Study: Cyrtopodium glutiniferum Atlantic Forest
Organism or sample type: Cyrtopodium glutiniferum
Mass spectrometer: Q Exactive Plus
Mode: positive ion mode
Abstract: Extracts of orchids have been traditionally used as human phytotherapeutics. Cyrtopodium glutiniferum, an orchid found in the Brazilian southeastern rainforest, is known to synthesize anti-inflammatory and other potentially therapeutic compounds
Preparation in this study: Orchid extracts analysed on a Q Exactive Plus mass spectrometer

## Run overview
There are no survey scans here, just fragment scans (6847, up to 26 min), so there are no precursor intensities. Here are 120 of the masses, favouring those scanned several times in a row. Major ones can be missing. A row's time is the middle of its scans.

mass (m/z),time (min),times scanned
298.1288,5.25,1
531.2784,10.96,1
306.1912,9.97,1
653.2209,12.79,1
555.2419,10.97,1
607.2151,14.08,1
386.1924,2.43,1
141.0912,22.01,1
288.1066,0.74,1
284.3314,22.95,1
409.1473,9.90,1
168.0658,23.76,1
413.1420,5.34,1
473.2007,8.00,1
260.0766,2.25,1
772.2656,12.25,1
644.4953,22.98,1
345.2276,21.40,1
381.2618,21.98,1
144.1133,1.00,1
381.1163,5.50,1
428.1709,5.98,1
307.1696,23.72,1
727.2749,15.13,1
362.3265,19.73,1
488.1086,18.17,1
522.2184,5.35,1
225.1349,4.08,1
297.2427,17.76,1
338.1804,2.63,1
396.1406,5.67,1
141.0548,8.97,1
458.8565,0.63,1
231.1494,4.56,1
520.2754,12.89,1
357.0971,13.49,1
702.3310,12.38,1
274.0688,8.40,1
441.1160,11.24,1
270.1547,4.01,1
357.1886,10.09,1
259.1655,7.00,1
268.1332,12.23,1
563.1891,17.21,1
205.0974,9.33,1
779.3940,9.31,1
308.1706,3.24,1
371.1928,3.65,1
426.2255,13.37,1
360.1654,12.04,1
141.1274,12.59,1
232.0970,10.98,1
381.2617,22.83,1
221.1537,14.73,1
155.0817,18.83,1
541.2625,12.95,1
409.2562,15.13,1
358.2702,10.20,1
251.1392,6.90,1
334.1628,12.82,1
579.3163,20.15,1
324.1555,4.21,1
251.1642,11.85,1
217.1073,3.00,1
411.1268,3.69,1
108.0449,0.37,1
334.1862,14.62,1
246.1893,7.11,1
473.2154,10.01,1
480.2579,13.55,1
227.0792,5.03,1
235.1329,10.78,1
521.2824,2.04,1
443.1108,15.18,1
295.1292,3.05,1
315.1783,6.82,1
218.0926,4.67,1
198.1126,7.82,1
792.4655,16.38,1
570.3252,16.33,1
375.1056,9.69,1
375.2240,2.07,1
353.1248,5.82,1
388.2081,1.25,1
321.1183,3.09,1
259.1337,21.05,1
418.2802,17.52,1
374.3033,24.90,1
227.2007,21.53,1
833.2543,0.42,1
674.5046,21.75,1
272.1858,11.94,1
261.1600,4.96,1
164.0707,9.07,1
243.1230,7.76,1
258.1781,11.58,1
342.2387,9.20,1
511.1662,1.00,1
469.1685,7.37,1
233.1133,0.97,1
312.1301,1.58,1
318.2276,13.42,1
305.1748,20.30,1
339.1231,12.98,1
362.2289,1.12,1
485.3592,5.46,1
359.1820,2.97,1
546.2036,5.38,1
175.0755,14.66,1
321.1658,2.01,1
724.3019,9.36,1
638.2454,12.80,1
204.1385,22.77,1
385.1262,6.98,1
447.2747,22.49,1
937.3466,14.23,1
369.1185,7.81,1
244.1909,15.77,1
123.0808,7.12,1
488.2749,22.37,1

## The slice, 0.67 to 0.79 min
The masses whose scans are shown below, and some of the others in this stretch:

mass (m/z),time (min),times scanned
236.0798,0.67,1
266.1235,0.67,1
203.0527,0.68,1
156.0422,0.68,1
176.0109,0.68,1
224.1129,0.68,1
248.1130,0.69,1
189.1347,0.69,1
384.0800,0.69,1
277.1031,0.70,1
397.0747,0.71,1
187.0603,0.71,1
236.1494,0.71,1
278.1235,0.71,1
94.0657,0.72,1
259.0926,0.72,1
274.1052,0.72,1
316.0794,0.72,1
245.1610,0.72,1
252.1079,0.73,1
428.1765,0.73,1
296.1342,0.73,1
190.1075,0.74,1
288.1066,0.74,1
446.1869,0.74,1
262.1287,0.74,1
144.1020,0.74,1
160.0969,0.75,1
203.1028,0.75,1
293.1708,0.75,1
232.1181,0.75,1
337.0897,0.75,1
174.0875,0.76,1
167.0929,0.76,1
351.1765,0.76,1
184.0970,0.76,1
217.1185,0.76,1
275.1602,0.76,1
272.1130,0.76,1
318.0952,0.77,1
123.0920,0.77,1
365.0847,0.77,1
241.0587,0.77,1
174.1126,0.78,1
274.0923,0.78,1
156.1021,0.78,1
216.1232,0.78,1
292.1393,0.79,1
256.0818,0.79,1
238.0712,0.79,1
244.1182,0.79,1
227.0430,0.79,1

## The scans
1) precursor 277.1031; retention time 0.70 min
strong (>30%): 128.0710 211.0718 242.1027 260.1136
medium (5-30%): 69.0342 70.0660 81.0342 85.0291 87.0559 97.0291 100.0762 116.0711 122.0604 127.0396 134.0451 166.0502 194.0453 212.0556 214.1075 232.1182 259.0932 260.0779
Ion formula C10H17N2O7+; adduct and structure open. Estimated probability 0.96.
Peak formulas, by exact mass: 69.0342 C4H5O+; 70.0660 C4H8N+; 81.0342 C5H5O+; 85.0291 C4H5O2+; 87.0559 C3H7N2O+; 97.0291 C5H5O2+; 100.0762 C5H10NO+; 116.0711 C5H10NO2+; 122.0604 C7H8NO+; 127.0396 C6H7O3+; 128.0710 C6H10NO2+; 134.0451 C4H8NO4+; 166.0502 C8H8NO3+; 194.0453 C9H8NO4+; 211.0718 C9H11N2O4+; 212.0556 C9H10NO5+; 259.0932 C10H15N2O6+; 260.0779 C10H14NO7+

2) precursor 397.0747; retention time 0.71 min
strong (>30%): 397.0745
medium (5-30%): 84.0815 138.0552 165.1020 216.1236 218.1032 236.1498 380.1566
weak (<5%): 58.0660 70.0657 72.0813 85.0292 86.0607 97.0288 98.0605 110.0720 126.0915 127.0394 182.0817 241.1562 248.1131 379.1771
By mass alone: 138.0552 C7H8NO2+, 127.0394 C6H7O3+, 126.0915 C7H12NO+, 110.0720 C5H8N3+, 98.0605 C5H8NO+, 97.0288 C5H5O2+, 86.0607 C4H8NO+, 85.0292 C4H5O2+, 84.0815 C5H10N+, 72.0813 C4H10N+, 70.0657 C4H8N+. Commonly read as 110.0720 (histidine immonium), 84.0815 (lysine or pipecolate immonium), though other structures fit. No formula scored well. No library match.

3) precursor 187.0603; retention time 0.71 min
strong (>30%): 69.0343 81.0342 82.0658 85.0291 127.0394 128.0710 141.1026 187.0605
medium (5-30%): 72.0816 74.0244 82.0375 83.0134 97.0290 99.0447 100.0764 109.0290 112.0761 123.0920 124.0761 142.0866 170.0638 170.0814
Tentative composition C8H11O5+. Estimated probability 0.79.
Possible structures for C8H12O6 [M+H-H2O]+ (probability): 0.08 CC(=O)OC1C2OCC(O2)C(O)C1O; 0.06 CC(=O)OC1C(O)C2COC(O2)C1O; 0.86 none of these
Peak formulas, by exact mass: 69.0343 C4H5O+; 81.0342 C5H5O+; 83.0134 C4H3O2+; 85.0291 C4H5O2+; 97.0290 C5H5O2+; 99.0447 C5H7O2+; 109.0290 C6H5O2+; 127.0394 C6H7O3+; 187.0605 precursor

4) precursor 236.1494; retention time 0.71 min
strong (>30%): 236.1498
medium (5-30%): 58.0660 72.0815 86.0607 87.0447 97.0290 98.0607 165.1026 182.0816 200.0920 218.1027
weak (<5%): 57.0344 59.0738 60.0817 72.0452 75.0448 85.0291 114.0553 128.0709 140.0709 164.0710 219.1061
Ion C10H22NO5+, likely [M+H]+ of C10H21NO5; structure open. This scan alone may not settle the call. Estimated probability 0.91.
Peak formulas, by exact mass: 57.0344 C3H5O+; 58.0660 C3H8N+; 60.0817 C3H10N+; 72.0452 C3H6NO+; 72.0815 C4H10N+; 75.0448 C3H7O2+; 85.0291 C4H5O2+; 86.0607 C4H8NO+; 87.0447 C4H7O2+; 97.0290 C5H5O2+; 98.0607 C5H8NO+; 114.0553 C5H8NO2+; 128.0709 C6H10NO2+; 140.0709 C7H10NO2+; 236.1498 precursor

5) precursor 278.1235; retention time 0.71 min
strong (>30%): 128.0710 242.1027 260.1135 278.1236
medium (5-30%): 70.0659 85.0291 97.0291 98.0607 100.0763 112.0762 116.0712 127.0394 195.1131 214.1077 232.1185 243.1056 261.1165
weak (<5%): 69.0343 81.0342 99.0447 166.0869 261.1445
Ion formula C11H20NO7+; adduct and structure open. Estimated probability 1.00. Likely class: Carboxylic acids and derivatives.
Peak formulas, by exact mass: 69.0343 C4H5O+; 70.0659 C4H8N+; 85.0291 C4H5O2+; 97.0291 C5H5O2+; 98.0607 C5H8NO+; 100.0763 C5H10NO+; 112.0762 C6H10NO+; 116.0712 C5H10NO2+; 127.0394 C6H7O3+; 128.0710 C6H10NO2+; 214.1077 C10H16NO4+; 232.1185 C10H18NO5+; 242.1027 C11H16NO5+; 260.1135 C11H18NO6+; 278.1236 precursor

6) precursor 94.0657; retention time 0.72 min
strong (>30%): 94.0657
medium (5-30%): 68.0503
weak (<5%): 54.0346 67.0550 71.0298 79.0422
Tentative composition C6H8N+. Estimated probability 0.83.
Peak formulas, by exact mass: 54.0346 C3H4N+; 67.0550 C5H7+; 68.0503 C4H6N+; 79.0422 C5H5N+•; 94.0657 precursor

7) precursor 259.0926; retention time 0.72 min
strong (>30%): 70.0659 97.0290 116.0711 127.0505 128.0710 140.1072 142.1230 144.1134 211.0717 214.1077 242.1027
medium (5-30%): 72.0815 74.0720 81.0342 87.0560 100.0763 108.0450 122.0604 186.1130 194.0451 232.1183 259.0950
Tentative composition C10H15N2O6+. This scan alone may not settle the call. Estimated probability 0.82.
Possible structures for C10H14N2O6 [M+H]+ (probability): 0.07 CC1(O)CN2C(=NC1=O)OC1C(O)C(CO)OC12; 0.03 O=C(O)CCC1N=C(O)C(CCC(=O)O)N=C1O; 0.90 none of these
Peak formulas, by exact mass: 70.0659 C4H8N+; 72.0815 C4H10N+; 81.0342 C5H5O+; 87.0560 C3H7N2O+; 97.0290 C5H5O2+; 100.0763 C5H10NO+; 108.0450 C6H6NO+; 116.0711 C5H10NO2+; 122.0604 C7H8NO+; 127.0505 C5H7N2O2+; 128.0710 C6H10NO2+; 140.1072 C8H14NO+; 194.0451 C9H8NO4+; 211.0717 C9H11N2O4+; 259.0950 precursor

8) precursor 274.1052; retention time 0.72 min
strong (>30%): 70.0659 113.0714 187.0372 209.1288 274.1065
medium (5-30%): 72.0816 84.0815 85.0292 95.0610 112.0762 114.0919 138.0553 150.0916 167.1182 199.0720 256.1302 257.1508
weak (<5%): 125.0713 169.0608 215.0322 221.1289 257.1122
Comes out with scan 4, and the two masses fit one molecule, C10H21NO5, as [M+H]+ there and [M+K]+ here. That would make the ion C10H21KNO5+.

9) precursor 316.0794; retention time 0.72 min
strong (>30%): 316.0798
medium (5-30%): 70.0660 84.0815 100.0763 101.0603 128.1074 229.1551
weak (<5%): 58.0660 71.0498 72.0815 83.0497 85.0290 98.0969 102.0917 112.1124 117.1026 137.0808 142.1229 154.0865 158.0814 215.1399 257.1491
Formula candidates: C9H19NO9P+, score 0.72; C11H19KNO7+, score 0.14. Under C9H19NO9P+: fragments: 158.0814 C7H12NO3+, 154.0865 C8H12NO2+, 142.1229 C8H16NO+, 137.0808 C5H13O4+, 128.1074 C7H14NO+, 112.1124 C7H14N+, 102.0917 C5H12NO+, 101.0603 C5H9O2+, 100.0763 C5H10NO+, 98.0969 C6H12N+, 85.0290 C4H5O2+, 84.0815 C5H10N+, 83.0497 C5H7O+, 72.0815 C4H10N+, 71.0498 C4H7O+, 70.0660 C4H8N+, 58.0660 C3H8N+. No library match.

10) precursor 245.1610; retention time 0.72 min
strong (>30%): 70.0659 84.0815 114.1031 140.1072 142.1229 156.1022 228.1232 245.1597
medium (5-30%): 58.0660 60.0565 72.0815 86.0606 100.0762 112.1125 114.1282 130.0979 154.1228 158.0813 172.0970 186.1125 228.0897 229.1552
By mass alone: 156.1022 C8H14NO2+, 142.1229 C8H16NO+, 140.1072 C8H14NO+, 130.0979 C5H12N3O+, 114.1282 C7H16N+, 114.1031 C5H12N3+, 112.1125 C7H14N+, 100.0762 C5H10NO+, 86.0606 C4H8NO+, 84.0815 C5H10N+, 72.0815 C4H10N+. Commonly read as 84.0815 (lysine or pipecolate immonium), though other structures fit. Formula candidates: C10H21N4O3+, score 0.39. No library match.

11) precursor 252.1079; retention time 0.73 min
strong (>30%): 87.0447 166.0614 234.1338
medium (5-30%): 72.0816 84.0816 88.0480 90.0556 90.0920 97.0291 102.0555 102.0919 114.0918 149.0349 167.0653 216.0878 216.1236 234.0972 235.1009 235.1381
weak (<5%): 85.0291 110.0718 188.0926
Neutral losses: H2O to 234.0972, 2 H2O to 216.0878. By mass alone: 166.0614 C7H8N3O2+, 149.0349 C7H5N2O2+, 114.0918 C6H12NO+, 102.0919 C5H12NO+, 102.0555 C4H8NO2+, 97.0291 C5H5O2+, 90.0920 C4H12NO+, 90.0556 C3H8NO2+, 87.0447 C4H7O2+, 84.0816 C5H10N+, 72.0816 C4H10N+. No formula scored well. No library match.

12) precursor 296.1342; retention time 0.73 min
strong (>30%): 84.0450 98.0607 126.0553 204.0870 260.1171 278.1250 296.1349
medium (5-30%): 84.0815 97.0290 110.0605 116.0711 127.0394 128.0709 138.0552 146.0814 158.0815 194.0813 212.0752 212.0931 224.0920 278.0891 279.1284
Ion C11H22NO8+, likely [M+H]+ of C11H21NO8; structure open. Estimated probability 0.95.
Peak formulas, by exact mass: 84.0450 C4H6NO+; 84.0815 C5H10N+; 97.0290 C5H5O2+; 98.0607 C5H8NO+; 110.0605 C6H8NO+; 116.0711 C5H10NO2+; 126.0553 C6H8NO2+; 127.0394 C6H7O3+; 128.0709 C6H10NO2+; 138.0552 C7H8NO2+; 146.0814 C6H12NO3+; 158.0815 C7H12NO3+; 194.0813 C10H12NO3+; 204.0870 C8H14NO5+; 212.0931 C10H14NO4+; 224.0920 C11H14NO4+; 278.1250 C11H20NO7+; 296.1349 precursor

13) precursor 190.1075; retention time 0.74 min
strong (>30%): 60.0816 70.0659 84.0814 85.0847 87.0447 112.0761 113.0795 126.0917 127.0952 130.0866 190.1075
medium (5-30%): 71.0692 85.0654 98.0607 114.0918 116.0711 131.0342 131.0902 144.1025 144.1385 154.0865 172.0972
Ion formula C8H16NO4+; adduct and structure open. Estimated probability 1.00.
Peak formulas, by exact mass: 60.0816 C3H10N+; 70.0659 C4H8N+; 84.0814 C5H10N+; 85.0654 C5H9O+; 87.0447 C4H7O2+; 98.0607 C5H8NO+; 112.0761 C6H10NO+; 114.0918 C6H12NO+; 116.0711 C5H10NO2+; 126.0917 C7H12NO+; 130.0866 C6H12NO2+; 131.0342 C5H7O4+; 144.1025 C7H14NO2+; 154.0865 C8H12NO2+; 172.0972 C8H14NO3+; 190.1075 precursor

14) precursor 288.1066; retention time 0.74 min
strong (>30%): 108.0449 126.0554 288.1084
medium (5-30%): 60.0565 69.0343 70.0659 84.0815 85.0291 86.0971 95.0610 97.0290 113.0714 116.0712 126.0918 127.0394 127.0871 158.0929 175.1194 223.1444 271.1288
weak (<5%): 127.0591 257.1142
By mass alone: 158.0929 C6H12N3O2+, 127.0871 C6H11N2O+, 127.0394 C6H7O3+, 126.0918 C7H12NO+, 126.0554 C6H8NO2+, 116.0712 C5H10NO2+, 113.0714 C5H9N2O+, 108.0449 C6H6NO+, 97.0290 C5H5O2+, 95.0610 C5H7N2+, 86.0971 C5H12N+, 85.0291 C4H5O2+, 84.0815 C5H10N+. Commonly read as 86.0971 (leucine or isoleucine immonium), 84.0815 (lysine or pipecolate immonium), though other structures fit. No formula scored well. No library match.

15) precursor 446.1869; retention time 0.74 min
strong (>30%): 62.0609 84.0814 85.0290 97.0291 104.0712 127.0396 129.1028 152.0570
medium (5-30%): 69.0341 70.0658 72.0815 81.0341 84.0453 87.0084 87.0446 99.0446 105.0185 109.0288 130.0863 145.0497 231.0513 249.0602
Tentative composition C16H32NO13+. This ion alone may not settle the call. Estimated probability 0.87.
Peak formulas, by exact mass: 62.0609 C2H8NO+; 69.0341 C4H5O+; 70.0658 C4H8N+; 72.0815 C4H10N+; 81.0341 C5H5O+; 84.0453 C4H6NO+; 84.0814 C5H10N+; 85.0290 C4H5O2+; 87.0084 C3H3O3+; 87.0446 C4H7O2+; 97.0291 C5H5O2+; 99.0446 C5H7O2+; 104.0712 C4H10NO2+; 105.0185 C3H5O4+; 109.0288 C6H5O2+; 127.0396 C6H7O3+; 130.0863 C6H12NO2+; 145.0497 C6H9O4+; 231.0513 C9H11O7+

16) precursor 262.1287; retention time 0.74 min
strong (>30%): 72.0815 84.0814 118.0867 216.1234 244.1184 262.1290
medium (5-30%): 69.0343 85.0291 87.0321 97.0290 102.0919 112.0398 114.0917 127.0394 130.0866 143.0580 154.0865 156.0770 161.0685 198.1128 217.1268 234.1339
Ion formula C11H20NO6+; adduct and structure open. Estimated probability 1.00.
Possible structures for C11H21NO7 [M+H-H2O]+ (probability): 0.15 N-(1-Deoxy-1-fructosyl)valine, CC(C)C(NCC1(O)OC(CO)C(O)C1O)C(=O)O; 0.10 CC(C)C(NCC(=O)C(O)C(O)C(O)CO)C(=O)O; 0.04 N-(1-deoxy-fructopyranos-1-yl)-valine betaine, CC(C)C(NCC1(O)OCC(O)C(O)C1O)C(=O)O; 0.71 none of these
Peak formulas, by exact mass: 69.0343 C4H5O+; 72.0815 C4H10N+; 84.0814 C5H10N+; 85.0291 C4H5O2+; 97.0290 C5H5O2+; 102.0919 C5H12NO+; 112.0398 C5H6NO2+; 114.0917 C6H12NO+; 118.0867 C5H12NO2+; 127.0394 C6H7O3+; 130.0866 C6H12NO2+; 154.0865 C8H12NO2+; 198.1128 C10H16NO3+; 216.1234 C10H18NO4+; 234.1339 C10H20NO5+; 244.1184 C11H18NO5+; 262.1290 precursor

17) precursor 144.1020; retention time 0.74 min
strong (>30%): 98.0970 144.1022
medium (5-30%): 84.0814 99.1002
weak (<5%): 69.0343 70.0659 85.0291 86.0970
Ion formula C7H14NO2+; adduct and structure open. Estimated probability 1.00.
Peak formulas, by exact mass: 84.0814 C5H10N+; 86.0970 C5H12N+; 98.0970 C6H12N+; 144.1022 precursor

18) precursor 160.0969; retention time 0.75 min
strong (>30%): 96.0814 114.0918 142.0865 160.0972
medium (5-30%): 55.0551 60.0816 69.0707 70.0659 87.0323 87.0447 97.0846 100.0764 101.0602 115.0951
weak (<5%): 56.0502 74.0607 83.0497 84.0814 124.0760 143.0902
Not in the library, but it fragments like Aminoadipate (NC(CCCC(=O)O)C(=O)O) offset by -1.9793 = +CH2 -O. 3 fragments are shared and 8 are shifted. Ion C7H14NO3+, neutral C7H13NO3. The scaffold is a hypothesis.
Peak formulas, by exact mass: 56.0502 C3H6N+; 60.0816 C3H10N+; 70.0659 C4H8N+; 83.0497 C5H7O+; 96.0814 C6H10N+; 100.0764 C5H10NO+; 101.0602 C5H9O2+; 114.0918 C6H12NO+; 142.0865 C7H12NO2+; 160.0972 precursor

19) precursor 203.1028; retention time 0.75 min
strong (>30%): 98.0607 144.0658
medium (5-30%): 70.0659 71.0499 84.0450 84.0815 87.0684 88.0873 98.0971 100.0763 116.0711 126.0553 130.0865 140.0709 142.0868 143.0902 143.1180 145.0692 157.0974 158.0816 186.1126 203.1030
Ion C8H15N2O4+, likely [M+H]+ of C8H14N2O4; structure open. Estimated probability 0.96.
Peak formulas, by exact mass: 70.0659 C4H8N+; 71.0499 C4H7O+; 84.0450 C4H6NO+; 84.0815 C5H10N+; 98.0607 C5H8NO+; 98.0971 C6H12N+; 100.0763 C5H10NO+; 116.0711 C5H10NO2+; 126.0553 C6H8NO2+; 130.0865 C6H12NO2+; 140.0709 C7H10NO2+; 142.0868 C7H12NO2+; 144.0658 C6H10NO3+; 157.0974 C7H13N2O2+; 158.0816 C7H12NO3+; 203.1030 precursor

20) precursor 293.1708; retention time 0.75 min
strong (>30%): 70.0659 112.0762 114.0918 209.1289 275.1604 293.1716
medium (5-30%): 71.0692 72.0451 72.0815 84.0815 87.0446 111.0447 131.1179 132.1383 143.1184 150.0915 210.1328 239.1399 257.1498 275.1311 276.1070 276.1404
Ion C12H25N2O6+, likely [M+H]+ of C12H24N2O6; structure open. Estimated probability 0.98.
Possible structures for C12H24N2O6 [M+H]+ (probability): 0.16 CC(=O)NCCCCNCC(=O)C(O)C(O)C(O)CO (in silico); 0.84 none of these
Peak formulas, by exact mass: 70.0659 C4H8N+; 72.0451 C3H6NO+; 72.0815 C4H10N+; 84.0815 C5H10N+; 87.0446 C4H7O2+; 111.0447 C6H7O2+; 112.0762 C6H10NO+; 114.0918 C6H12NO+; 131.1179 C6H15N2O+; 132.1383 C7H18NO+; 143.1184 C7H15N2O+; 150.0915 C9H12NO+; 209.1289 C11H17N2O2+; 239.1399 C12H19N2O3+; 257.1498 C12H21N2O4+; 275.1604 C12H23N2O5+; 293.1716 precursor

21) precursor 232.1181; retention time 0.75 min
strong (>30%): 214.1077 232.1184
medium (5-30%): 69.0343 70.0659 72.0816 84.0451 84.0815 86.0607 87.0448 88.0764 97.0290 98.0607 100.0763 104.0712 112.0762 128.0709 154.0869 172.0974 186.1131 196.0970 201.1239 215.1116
Ion formula C10H18NO5+; adduct and structure open. Estimated probability 1.00.
Peak formulas, by exact mass: 69.0343 C4H5O+; 70.0659 C4H8N+; 72.0816 C4H10N+; 84.0451 C4H6NO+; 84.0815 C5H10N+; 86.0607 C4H8NO+; 87.0448 C4H7O2+; 88.0764 C4H10NO+; 97.0290 C5H5O2+; 98.0607 C5H8NO+; 100.0763 C5H10NO+; 104.0712 C4H10NO2+; 112.0762 C6H10NO+; 128.0709 C6H10NO2+; 154.0869 C8H12NO2+; 172.0974 C8H14NO3+; 186.1131 C9H16NO3+; 196.0970 C10H14NO3+; 214.1077 C10H16NO4+; 232.1184 precursor

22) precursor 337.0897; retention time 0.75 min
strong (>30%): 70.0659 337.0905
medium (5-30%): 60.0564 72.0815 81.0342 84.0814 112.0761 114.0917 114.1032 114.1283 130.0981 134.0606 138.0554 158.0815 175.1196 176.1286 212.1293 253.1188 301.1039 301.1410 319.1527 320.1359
By mass alone: 158.0815 C7H12NO3+, 138.0554 C7H8NO2+, 130.0981 C5H12N3O+, 114.1283 C7H16N+, 114.1032 C5H12N3+, 114.0917 C6H12NO+, 112.0761 C6H10NO+, 84.0814 C5H10N+, 81.0342 C5H5O+, 72.0815 C4H10N+. Commonly read as 84.0814 (lysine or pipecolate immonium), though other structures fit. No formula scored well. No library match.

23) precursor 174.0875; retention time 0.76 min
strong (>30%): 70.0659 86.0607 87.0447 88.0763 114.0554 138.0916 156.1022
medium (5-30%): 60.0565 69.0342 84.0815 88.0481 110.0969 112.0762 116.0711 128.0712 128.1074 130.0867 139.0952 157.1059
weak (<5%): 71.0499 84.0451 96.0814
Ion C6H12N3O3+, likely [M+H]+ of C6H11N3O3; structure open. Estimated probability 0.71.
Possible structures for C6H11N3O3 [M+H]+ (probability): 0.26 2-oxoarginine, N=C(N)NCCCC(=O)C(=O)O; 0.74 none of these
Peak formulas, by exact mass: 69.0342 C4H5O+; 70.0659 C4H8N+; 71.0499 C4H7O+; 84.0451 C4H6NO+; 84.0815 C5H10N+; 86.0607 C4H8NO+; 87.0447 C4H7O2+; 88.0763 C4H10NO+; 114.0554 C5H8NO2+; 116.0711 C5H10NO2+

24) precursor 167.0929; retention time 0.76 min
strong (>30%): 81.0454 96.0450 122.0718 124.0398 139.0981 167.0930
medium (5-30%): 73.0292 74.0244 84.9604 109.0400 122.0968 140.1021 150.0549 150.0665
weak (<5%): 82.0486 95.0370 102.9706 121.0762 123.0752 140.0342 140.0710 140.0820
Ion C7H11N4O+, likely [M+H]+ of C7H10N4O; structure open. Estimated probability 0.98.
Possible structures for C7H10N4O [M+H]+ (probability): 0.41 4-amino-5-formamidomethyl-2-methylpyrimidine, Cc1ncc(CNC=O)c(N)n1; 0.59 none of these
Peak formulas, by exact mass: 81.0454 C4H5N2+; 96.0450 C5H6NO+; 109.0400 C5H5N2O+; 122.0718 C6H8N3+; 139.0981 C6H11N4+; 140.0820 C6H10N3O+; 150.0665 C7H8N3O+; 167.0930 precursor

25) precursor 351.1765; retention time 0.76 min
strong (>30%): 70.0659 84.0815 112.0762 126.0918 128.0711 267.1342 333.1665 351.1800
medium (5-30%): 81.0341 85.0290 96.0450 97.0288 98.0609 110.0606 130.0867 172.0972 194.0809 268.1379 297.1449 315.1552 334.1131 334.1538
Neutral losses: H2O to 333.1665, 3 H2O to 297.1449. By mass alone: 172.0972 C8H14NO3+, 130.0867 C6H12NO2+, 128.0711 C6H10NO2+, 126.0918 C7H12NO+, 112.0762 C6H10NO+, 110.0606 C6H8NO+, 98.0609 C5H8NO+, 97.0288 C5H5O2+, 96.0450 C5H6NO+, 85.0290 C4H5O2+, 84.0815 C5H10N+, 81.0341 C5H5O+. Commonly read as 84.0815 (lysine or pipecolate immonium), though other structures fit. No formula scored well. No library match.

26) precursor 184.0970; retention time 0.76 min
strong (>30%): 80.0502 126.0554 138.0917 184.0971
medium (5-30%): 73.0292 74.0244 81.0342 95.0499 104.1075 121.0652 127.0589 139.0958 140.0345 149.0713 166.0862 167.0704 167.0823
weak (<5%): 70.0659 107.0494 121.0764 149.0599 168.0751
Ion formula C9H14NO3+; adduct and structure open. Estimated probability 1.00.
Peak formulas, by exact mass: 70.0659 C4H8N+; 73.0292 C3H5O2+; 74.0244 C2H4NO2+; 80.0502 C5H6N+; 81.0342 C5H5O+; 95.0499 C6H7O+; 107.0494 C7H7O+; 121.0652 C8H9O+; 126.0554 C6H8NO2+; 138.0917 C8H12NO+; 140.0345 C6H6NO3+; 166.0862 C9H12NO2+; 167.0704 C9H11O3+; 184.0971 precursor

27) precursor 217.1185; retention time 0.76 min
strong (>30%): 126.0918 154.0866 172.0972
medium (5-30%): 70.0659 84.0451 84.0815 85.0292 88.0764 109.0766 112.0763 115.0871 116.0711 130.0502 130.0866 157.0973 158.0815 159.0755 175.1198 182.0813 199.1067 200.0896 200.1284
Ion C9H17N2O4+, likely [M+H]+ of C9H16N2O4; structure open. Estimated probability 0.93. Likely class: Carboxylic acids and derivatives.
Peak formulas, by exact mass: 70.0659 C4H8N+; 84.0451 C4H6NO+; 84.0815 C5H10N+; 85.0292 C4H5O2+; 88.0764 C4H10NO+; 109.0766 C6H9N2+; 112.0763 C6H10NO+; 115.0871 C5H11N2O+; 116.0711 C5H10NO2+; 126.0918 C7H12NO+; 130.0502 C5H8NO3+; 130.0866 C6H12NO2+; 154.0866 C8H12NO2+; 157.0973 C7H13N2O2+; 158.0815 C7H12NO3+; 172.0972 C8H14NO3+; 182.0813 C9H12NO3+

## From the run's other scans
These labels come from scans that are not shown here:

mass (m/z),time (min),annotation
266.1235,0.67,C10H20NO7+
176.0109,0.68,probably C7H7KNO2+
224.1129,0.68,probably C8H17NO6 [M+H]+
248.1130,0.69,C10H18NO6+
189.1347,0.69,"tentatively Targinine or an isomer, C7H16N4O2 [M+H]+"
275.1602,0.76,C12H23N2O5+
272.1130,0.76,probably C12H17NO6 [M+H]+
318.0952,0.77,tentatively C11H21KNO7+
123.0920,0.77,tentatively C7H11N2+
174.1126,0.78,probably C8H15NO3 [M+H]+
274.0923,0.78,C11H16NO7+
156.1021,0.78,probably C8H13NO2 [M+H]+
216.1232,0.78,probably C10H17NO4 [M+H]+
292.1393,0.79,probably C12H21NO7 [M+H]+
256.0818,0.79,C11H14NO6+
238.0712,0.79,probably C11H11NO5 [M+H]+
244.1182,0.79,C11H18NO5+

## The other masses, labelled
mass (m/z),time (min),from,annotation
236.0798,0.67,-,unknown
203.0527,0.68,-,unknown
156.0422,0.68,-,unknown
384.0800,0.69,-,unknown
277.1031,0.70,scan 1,C10H17N2O7+
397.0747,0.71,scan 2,unknown
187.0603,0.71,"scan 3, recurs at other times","tentatively C8H11O5+ (perhaps background, or a peak's tail)"
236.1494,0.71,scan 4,probably C10H21NO5 [M+H]+
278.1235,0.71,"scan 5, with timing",probably [M+H-H2O]+ of the molecule that gives 296.1342 (C11H21NO8)
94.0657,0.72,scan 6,tentatively C6H8N+
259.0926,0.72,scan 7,tentatively C10H15N2O6+
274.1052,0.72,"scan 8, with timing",probably [M+K]+ of the molecule that gives 236.1494 (C10H21NO5)
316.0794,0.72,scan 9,unknown
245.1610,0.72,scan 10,unknown
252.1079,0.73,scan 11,unknown
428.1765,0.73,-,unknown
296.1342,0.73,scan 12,probably C11H21NO8 [M+H]+
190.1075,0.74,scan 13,C8H16NO4+
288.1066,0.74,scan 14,unknown
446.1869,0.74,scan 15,tentatively C16H32NO13+
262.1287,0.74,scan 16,C11H20NO6+
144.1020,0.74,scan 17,C7H14NO2+
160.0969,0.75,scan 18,C7H14NO3+
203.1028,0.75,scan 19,probably C8H14N2O4 [M+H]+
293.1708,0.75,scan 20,probably C12H24N2O6 [M+H]+
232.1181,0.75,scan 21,C10H18NO5+
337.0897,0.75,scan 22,unknown
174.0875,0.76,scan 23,probably C6H11N3O3 [M+H]+
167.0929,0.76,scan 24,probably C7H10N4O [M+H]+
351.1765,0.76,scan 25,unknown
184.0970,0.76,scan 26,C9H14NO3+
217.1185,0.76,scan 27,probably C9H16N2O4 [M+H]+
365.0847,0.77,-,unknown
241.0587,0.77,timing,probably [M+K]+ of the molecule that gives 203.1028 (C8H14N2O4)
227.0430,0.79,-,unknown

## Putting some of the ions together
- At 0.71 min, 2 masses probably come from one molecule, C10H21NO5: 236.1494 [M+H]+ and 274.1052 [M+K]+.
- At 0.73 min, 2 masses probably come from one molecule, C11H21NO8: 296.1342 [M+H]+ and 278.1235 [M+H-H2O]+.
- At 0.75 min, 2 masses probably come from one molecule, C8H14N2O4: 203.1028 [M+H]+ and 241.0587 [M+K]+.